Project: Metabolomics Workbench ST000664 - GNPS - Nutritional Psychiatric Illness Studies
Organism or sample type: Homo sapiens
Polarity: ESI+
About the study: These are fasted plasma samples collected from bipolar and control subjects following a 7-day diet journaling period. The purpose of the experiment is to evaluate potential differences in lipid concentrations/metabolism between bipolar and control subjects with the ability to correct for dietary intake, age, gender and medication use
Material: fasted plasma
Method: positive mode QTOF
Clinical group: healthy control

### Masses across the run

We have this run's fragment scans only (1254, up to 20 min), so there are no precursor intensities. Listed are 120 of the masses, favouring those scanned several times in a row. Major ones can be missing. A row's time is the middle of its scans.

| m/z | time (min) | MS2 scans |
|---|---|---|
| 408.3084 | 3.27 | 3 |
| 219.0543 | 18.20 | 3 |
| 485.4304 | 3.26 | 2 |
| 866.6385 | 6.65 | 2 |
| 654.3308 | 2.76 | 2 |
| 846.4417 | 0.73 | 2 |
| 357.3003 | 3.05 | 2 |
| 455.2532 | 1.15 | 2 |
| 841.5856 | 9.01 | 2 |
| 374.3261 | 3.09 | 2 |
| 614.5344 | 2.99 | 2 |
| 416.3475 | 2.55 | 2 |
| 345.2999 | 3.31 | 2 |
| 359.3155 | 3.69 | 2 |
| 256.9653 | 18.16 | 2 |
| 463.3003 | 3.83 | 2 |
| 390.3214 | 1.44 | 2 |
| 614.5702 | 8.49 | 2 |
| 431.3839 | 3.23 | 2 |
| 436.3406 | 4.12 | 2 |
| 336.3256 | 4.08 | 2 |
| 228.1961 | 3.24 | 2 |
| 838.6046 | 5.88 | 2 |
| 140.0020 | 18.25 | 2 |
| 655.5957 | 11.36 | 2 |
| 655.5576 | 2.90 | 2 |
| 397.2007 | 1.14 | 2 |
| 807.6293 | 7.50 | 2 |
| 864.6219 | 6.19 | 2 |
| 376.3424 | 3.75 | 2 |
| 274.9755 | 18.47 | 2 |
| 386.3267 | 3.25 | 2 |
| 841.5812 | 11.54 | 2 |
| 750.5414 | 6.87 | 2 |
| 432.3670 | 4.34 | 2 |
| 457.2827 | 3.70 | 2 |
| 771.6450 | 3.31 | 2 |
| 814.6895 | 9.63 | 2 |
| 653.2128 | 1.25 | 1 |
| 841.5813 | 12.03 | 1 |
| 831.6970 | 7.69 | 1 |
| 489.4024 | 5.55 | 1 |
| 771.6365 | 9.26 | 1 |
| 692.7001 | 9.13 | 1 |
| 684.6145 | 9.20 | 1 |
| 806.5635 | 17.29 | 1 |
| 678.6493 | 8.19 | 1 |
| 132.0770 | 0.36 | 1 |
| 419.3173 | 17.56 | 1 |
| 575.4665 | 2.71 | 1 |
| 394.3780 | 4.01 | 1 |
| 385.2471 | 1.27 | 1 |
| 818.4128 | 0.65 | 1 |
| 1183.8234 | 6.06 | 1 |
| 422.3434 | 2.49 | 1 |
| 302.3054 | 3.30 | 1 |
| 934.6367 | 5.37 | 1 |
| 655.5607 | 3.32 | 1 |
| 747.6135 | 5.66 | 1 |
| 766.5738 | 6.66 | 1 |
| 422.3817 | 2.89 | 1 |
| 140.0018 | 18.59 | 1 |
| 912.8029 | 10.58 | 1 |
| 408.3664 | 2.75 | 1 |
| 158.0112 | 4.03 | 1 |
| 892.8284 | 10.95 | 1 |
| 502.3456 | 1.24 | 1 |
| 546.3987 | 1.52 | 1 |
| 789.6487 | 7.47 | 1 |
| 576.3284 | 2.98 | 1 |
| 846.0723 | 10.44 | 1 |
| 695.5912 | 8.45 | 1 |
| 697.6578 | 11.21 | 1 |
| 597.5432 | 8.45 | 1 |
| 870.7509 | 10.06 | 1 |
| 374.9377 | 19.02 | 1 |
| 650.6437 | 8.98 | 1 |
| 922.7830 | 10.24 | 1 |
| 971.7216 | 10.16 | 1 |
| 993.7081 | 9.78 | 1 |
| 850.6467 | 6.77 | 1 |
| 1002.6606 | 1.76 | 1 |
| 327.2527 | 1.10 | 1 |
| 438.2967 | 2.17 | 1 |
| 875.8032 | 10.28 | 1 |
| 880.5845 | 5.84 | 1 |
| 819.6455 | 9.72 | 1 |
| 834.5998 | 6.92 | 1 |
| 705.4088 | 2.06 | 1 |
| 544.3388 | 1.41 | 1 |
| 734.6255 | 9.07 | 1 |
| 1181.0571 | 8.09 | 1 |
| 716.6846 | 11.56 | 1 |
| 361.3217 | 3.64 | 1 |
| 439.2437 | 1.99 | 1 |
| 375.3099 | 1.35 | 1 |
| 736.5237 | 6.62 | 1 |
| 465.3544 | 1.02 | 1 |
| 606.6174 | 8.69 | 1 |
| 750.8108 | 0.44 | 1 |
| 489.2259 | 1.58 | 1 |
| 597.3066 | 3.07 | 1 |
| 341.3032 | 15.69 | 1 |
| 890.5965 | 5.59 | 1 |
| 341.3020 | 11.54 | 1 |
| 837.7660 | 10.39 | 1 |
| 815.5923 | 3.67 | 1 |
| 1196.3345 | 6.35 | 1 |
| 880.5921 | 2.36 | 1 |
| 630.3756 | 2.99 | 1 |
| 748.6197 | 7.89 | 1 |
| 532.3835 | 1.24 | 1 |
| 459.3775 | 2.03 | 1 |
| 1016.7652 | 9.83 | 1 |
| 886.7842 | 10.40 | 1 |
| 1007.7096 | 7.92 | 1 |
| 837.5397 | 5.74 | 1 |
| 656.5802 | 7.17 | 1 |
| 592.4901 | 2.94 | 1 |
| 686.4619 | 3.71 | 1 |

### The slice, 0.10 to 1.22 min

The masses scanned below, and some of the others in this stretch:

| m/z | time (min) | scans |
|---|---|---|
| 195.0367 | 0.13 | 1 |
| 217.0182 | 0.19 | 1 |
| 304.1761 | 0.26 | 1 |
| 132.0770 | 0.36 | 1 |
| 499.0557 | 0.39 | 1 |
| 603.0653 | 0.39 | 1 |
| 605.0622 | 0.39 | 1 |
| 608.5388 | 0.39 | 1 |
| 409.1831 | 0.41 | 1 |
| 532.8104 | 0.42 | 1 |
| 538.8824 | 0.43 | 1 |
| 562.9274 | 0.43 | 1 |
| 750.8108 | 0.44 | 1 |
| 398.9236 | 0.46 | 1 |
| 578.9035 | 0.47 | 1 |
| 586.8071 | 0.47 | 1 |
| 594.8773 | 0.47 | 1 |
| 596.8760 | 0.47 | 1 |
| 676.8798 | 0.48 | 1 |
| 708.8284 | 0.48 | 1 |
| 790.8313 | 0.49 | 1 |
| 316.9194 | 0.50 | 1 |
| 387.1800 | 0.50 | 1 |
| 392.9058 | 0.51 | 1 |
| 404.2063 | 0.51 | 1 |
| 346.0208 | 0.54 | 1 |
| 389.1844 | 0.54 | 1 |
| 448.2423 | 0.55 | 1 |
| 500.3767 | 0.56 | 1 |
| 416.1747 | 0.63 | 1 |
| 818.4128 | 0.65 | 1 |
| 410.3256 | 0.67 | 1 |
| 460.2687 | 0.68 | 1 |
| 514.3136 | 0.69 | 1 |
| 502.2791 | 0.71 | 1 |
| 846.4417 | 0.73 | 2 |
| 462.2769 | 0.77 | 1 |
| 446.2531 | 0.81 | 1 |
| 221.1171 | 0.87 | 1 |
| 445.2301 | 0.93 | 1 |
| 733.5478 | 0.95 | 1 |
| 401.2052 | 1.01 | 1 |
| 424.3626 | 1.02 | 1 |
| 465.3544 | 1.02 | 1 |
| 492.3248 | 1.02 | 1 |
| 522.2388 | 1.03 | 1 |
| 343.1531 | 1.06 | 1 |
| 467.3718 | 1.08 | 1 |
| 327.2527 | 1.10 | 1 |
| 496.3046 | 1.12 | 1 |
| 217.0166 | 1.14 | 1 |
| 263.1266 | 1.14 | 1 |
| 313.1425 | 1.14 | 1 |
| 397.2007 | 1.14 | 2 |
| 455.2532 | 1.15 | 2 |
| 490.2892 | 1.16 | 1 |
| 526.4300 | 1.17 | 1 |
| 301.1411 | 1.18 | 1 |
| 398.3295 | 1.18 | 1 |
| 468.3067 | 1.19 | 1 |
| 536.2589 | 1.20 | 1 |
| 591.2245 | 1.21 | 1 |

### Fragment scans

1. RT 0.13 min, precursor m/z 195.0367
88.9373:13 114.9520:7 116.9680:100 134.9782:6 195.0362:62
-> Likely inorganic or metal-containing ion. Estimated probability 0.80.

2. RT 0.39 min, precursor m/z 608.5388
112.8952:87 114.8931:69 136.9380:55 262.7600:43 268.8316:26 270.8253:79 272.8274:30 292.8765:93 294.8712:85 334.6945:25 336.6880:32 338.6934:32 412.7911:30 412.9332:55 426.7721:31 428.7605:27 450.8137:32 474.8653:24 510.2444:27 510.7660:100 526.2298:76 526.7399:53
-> Likely inorganic or metal-containing ion. Estimated probability 0.65.

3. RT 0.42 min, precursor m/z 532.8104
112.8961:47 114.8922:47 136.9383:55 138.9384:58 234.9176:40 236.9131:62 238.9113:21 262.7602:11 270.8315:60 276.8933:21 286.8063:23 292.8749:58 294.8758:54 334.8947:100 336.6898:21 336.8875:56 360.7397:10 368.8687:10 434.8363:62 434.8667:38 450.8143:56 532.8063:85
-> Likely inorganic or metal-containing ion. Estimated probability 0.80.

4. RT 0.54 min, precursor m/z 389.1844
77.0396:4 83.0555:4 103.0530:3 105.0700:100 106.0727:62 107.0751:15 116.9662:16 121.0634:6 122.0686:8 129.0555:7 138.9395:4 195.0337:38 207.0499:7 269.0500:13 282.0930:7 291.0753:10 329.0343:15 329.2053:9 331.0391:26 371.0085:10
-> Low-mass fragments fit 129.0555 C6H9O3+, 105.0700 C8H9+.

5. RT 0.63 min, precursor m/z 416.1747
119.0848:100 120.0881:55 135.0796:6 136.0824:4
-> Low-mass fragments fit 119.0848 C9H11+.

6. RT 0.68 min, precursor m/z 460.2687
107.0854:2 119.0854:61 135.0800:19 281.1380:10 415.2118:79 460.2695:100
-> Mass differences fit C2H7N to 415.2118. Tentative composition C26H38NO6+. Estimated probability 0.59.

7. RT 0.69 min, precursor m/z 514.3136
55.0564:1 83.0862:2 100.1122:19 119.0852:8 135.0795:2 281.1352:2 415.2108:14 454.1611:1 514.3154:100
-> Low-mass fragments fit 119.0852 C9H11+, 100.1122 C6H14N+, 83.0862 C6H11+. Candidate ion formulas, none certain: C30H44NO6+, score 0.41.

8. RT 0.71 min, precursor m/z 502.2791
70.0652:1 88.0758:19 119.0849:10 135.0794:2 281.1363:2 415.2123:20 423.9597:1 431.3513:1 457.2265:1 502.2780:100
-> Low-mass fragments fit 119.0849 C9H11+, 88.0758 C4H10NO+, 70.0652 C4H8N+.

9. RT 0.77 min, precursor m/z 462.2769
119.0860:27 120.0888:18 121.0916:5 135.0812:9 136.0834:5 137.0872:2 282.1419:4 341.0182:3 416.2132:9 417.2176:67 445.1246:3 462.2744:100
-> Low-mass fragments fit 135.0812 C9H11O+, 119.0860 C9H11+.

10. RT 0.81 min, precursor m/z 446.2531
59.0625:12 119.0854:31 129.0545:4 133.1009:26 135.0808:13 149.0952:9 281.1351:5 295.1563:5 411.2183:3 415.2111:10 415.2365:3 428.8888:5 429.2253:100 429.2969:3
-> Low-mass fragments fit 135.0808 C9H11O+, 133.1009 C10H13+, 119.0854 C9H11+. Candidate ion formulas, none certain: C25H36NO6+, score 0.80. If right, neutral C25H32O6, [M+NH4]+.

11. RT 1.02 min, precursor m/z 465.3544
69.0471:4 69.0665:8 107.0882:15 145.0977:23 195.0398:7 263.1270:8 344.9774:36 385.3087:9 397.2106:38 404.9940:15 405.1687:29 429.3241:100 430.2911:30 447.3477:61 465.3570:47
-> The ion is C28H49O5+. A better scan would help confirm this.

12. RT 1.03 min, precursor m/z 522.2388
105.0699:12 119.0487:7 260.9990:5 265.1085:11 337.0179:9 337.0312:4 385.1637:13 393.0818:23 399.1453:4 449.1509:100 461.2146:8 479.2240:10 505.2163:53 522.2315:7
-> Low-mass fragments fit 105.0699 C8H9+. Candidate ion formulas, none certain: C29H36N3O4S+, score 0.20; C26H34F2N3O6+, score 0.15.

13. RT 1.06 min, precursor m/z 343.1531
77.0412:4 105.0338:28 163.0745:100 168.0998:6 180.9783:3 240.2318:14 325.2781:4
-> Tentatively Di(propylene glycol) dibenzoate, CC(COCC(C)OC(=O)c1ccccc1)OC(=O)c1ccccc1 (C20H22O5, [M+H]+). A better scan would help confirm this. Estimated probability 0.57.
Candidates for C20H22O5 [M+H]+, with the chance of each: Di(propylene glycol) dibenzoate, CC(COCC(C)OC(=O)c1ccccc1)OC(=O)c1ccccc1 (57%) | 2-(2-benzoyloxypropoxy)propyl benzoate, CC(COC(=O)c1ccccc1)OCC(C)OC(=O)c1ccccc1 (10%) | 3-(3-benzoyloxypropoxy)propyl benzoate, O=C(OCCCOCCCOC(=O)c1ccccc1)c1ccccc1 (9%) | 2-(1-benzoyloxypropan-2-yloxy)propyl benzoate, CC(COC(=O)c1ccccc1)OC(C)COC(=O)c1ccccc1 (8%) | other (16%)

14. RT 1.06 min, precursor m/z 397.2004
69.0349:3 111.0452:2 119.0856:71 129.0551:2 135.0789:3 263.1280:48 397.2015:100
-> The ion is C24H29O5+. Estimated probability 0.94.
Candidates for C24H30O6 [M+H-H2O]+, with the chance of each: Dimethyldibenzylidene sorbitol, Cc1ccc(C2OC3COC(c4ccc(C)c(C)c4)OC3C(C(O)CO)O2)cc1C (21%) | Cc1ccc(C)c(C2OC3COC(c4cc(C)ccc4C)OC3C(C(O)CO)O2)c1 (4%) | other (75%)

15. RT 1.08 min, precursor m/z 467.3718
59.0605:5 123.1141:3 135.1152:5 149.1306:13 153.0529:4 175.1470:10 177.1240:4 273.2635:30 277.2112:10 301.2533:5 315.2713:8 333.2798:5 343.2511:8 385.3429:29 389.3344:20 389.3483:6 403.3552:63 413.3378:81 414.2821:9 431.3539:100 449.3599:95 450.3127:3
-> Mass differences fit 2 H2O to 431.3539, CH2O2 + H2O to 403.3552.

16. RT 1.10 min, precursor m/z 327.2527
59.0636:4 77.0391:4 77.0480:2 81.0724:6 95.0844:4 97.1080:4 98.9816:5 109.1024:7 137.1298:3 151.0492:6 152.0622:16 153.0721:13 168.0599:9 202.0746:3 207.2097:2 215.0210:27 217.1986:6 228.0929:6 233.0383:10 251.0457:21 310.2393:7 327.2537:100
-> Tentative composition C19H35O4+. The call may need more than this one scan.

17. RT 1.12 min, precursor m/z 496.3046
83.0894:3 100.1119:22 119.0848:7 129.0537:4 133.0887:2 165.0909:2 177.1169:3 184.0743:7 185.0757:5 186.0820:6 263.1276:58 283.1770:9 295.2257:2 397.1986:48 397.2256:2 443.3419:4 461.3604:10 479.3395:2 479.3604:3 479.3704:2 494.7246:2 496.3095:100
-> Low-mass fragments fit 119.0848 C9H11+, 100.1119 C6H14N+.

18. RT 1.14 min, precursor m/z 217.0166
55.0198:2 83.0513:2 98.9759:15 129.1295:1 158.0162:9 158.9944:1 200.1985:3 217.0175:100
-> Likely iron adduct ion: FeC10H11NO+. Estimated probability 0.55.

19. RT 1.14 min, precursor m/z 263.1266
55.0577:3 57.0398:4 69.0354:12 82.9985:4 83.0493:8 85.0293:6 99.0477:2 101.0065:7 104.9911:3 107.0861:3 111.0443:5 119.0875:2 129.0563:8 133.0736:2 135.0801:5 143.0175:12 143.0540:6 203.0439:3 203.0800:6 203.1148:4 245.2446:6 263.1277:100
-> Tentative composition C15H19O4+. A better scan would help confirm this.

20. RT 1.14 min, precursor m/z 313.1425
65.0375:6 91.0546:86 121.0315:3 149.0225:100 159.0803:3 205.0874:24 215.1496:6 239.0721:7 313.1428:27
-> [M+H]+ of C19H20O4; probably Benzyl butyl phthalate, CCCCOC(=O)c1ccccc1C(=O)OCc1ccccc1 or a near isomer. Estimated probability 0.81.
Candidates for C19H20O4 [M+H]+, with the chance of each: Benzyl butyl phthalate, CCCCOC(=O)c1ccccc1C(=O)OCc1ccccc1 (46%) | other (54%)

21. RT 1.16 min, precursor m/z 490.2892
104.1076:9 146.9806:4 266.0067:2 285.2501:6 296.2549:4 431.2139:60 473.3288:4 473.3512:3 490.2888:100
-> The ion is C22H46NNaO7P+. A better scan would help confirm this.

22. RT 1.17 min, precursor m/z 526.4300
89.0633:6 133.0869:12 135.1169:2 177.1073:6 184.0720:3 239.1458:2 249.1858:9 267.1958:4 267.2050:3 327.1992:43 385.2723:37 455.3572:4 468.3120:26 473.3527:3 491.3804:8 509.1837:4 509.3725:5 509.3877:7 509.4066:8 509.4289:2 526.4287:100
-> Mass differences fit NH3 to 509.4066. The ion is C27H60NO8+. A better scan would help confirm this.

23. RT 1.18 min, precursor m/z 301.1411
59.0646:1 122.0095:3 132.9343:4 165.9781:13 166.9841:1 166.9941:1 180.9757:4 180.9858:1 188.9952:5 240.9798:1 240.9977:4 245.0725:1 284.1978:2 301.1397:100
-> Tentative composition C16H22NaO4+.

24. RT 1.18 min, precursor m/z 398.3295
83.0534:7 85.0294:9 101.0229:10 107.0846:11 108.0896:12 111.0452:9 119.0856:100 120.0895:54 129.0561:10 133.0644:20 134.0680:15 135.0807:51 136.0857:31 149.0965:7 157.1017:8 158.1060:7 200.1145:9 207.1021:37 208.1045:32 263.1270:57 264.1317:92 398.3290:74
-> Low-mass fragments fit 157.1017 C12H13+, 149.0965 C10H13O+, 119.0856 C9H11+, 101.0229 C4H5O3+, 85.0294 C4H5O2+.

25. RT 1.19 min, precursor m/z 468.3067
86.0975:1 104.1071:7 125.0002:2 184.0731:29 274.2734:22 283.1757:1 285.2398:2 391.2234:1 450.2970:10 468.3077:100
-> LPC 14:0, C22H46NO7P, [M+H]+; lysophosphatidylcholine by its class-specific fragments. The spectrum gives chain length, not branching or attachment site.

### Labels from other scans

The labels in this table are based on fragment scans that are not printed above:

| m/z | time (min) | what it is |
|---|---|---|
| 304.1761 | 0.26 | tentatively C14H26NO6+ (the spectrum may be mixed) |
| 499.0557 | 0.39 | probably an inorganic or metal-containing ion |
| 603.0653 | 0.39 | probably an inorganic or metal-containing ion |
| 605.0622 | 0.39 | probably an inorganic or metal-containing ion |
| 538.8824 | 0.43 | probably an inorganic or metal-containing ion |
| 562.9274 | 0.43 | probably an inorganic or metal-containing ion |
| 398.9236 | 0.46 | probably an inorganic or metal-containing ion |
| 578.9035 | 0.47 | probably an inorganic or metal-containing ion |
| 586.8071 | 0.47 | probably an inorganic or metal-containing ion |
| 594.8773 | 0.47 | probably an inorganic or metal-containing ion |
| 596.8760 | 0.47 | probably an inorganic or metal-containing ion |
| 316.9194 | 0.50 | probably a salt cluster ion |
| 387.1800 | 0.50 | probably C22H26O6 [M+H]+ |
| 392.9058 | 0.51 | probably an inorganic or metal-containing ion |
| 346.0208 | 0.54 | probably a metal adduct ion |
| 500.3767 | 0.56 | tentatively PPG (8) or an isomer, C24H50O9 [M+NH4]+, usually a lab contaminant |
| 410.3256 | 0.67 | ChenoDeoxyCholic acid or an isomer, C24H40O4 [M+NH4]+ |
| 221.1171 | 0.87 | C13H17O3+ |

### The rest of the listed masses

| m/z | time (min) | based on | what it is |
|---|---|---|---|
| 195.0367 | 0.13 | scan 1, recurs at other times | probably an inorganic or metal-containing ion (perhaps background, or a peak's tail) |
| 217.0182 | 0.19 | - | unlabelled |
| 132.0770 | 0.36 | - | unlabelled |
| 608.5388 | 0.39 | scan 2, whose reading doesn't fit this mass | unlabelled |
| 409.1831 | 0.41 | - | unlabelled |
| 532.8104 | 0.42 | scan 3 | probably an inorganic or metal-containing ion |
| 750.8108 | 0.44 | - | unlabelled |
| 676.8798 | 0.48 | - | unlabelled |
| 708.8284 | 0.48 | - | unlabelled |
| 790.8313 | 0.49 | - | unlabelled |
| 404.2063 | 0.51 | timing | probably [M+NH4]+ of the molecule that gives 387.1800 (C22H26O6) |
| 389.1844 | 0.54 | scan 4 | unlabelled |
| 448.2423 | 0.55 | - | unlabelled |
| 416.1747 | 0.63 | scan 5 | unlabelled |
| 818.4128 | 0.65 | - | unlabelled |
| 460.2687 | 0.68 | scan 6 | tentatively C26H38NO6+ |
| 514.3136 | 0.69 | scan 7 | unlabelled |
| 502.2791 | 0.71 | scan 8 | unlabelled |
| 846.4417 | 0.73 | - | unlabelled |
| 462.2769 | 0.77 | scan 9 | unlabelled |
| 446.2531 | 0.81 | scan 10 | unlabelled |
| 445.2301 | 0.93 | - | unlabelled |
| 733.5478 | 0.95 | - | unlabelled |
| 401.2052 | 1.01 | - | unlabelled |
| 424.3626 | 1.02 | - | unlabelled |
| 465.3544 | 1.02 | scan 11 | probably C28H49O5+ |
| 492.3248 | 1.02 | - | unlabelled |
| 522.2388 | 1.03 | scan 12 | unlabelled |
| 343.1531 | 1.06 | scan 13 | tentatively Di(propylene glycol) dibenzoate, C20H22O5 [M+H]+, usually a lab contaminant |
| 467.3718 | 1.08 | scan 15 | unlabelled |
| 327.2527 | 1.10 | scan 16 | tentatively C19H35O4+ |
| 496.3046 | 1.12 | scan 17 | unlabelled |
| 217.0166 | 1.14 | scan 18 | probably an iron adduct ion |
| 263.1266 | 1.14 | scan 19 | tentatively C15H19O4+ |
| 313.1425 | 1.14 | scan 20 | likely Benzyl butyl phthalate or an isomer, C19H20O4 [M+H]+, usually a lab contaminant |
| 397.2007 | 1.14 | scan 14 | C24H29O5+ |
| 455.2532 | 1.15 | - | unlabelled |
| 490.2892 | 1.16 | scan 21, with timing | probably [M+Na]+ of the molecule that gives 468.3067 (LPC 14:0) |
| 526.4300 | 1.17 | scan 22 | probably C27H60NO8+ |
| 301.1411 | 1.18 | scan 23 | tentatively C16H22NaO4+ |
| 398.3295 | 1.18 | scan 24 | unlabelled |
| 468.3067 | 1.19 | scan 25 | LPC 14:0, C22H46NO7P [M+H]+ |
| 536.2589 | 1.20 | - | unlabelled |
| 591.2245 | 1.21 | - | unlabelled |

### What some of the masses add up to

- At 0.50 min, 2 masses probably come from one molecule, C22H26O6: 387.1800 [M+H]+ and 404.2063 [M+NH4]+.
- At 1.19 min, 2 masses probably come from one molecule, LPC 14:0 (C22H46NO7P): 468.3067 [M+H]+ and 490.2892 [M+Na]+.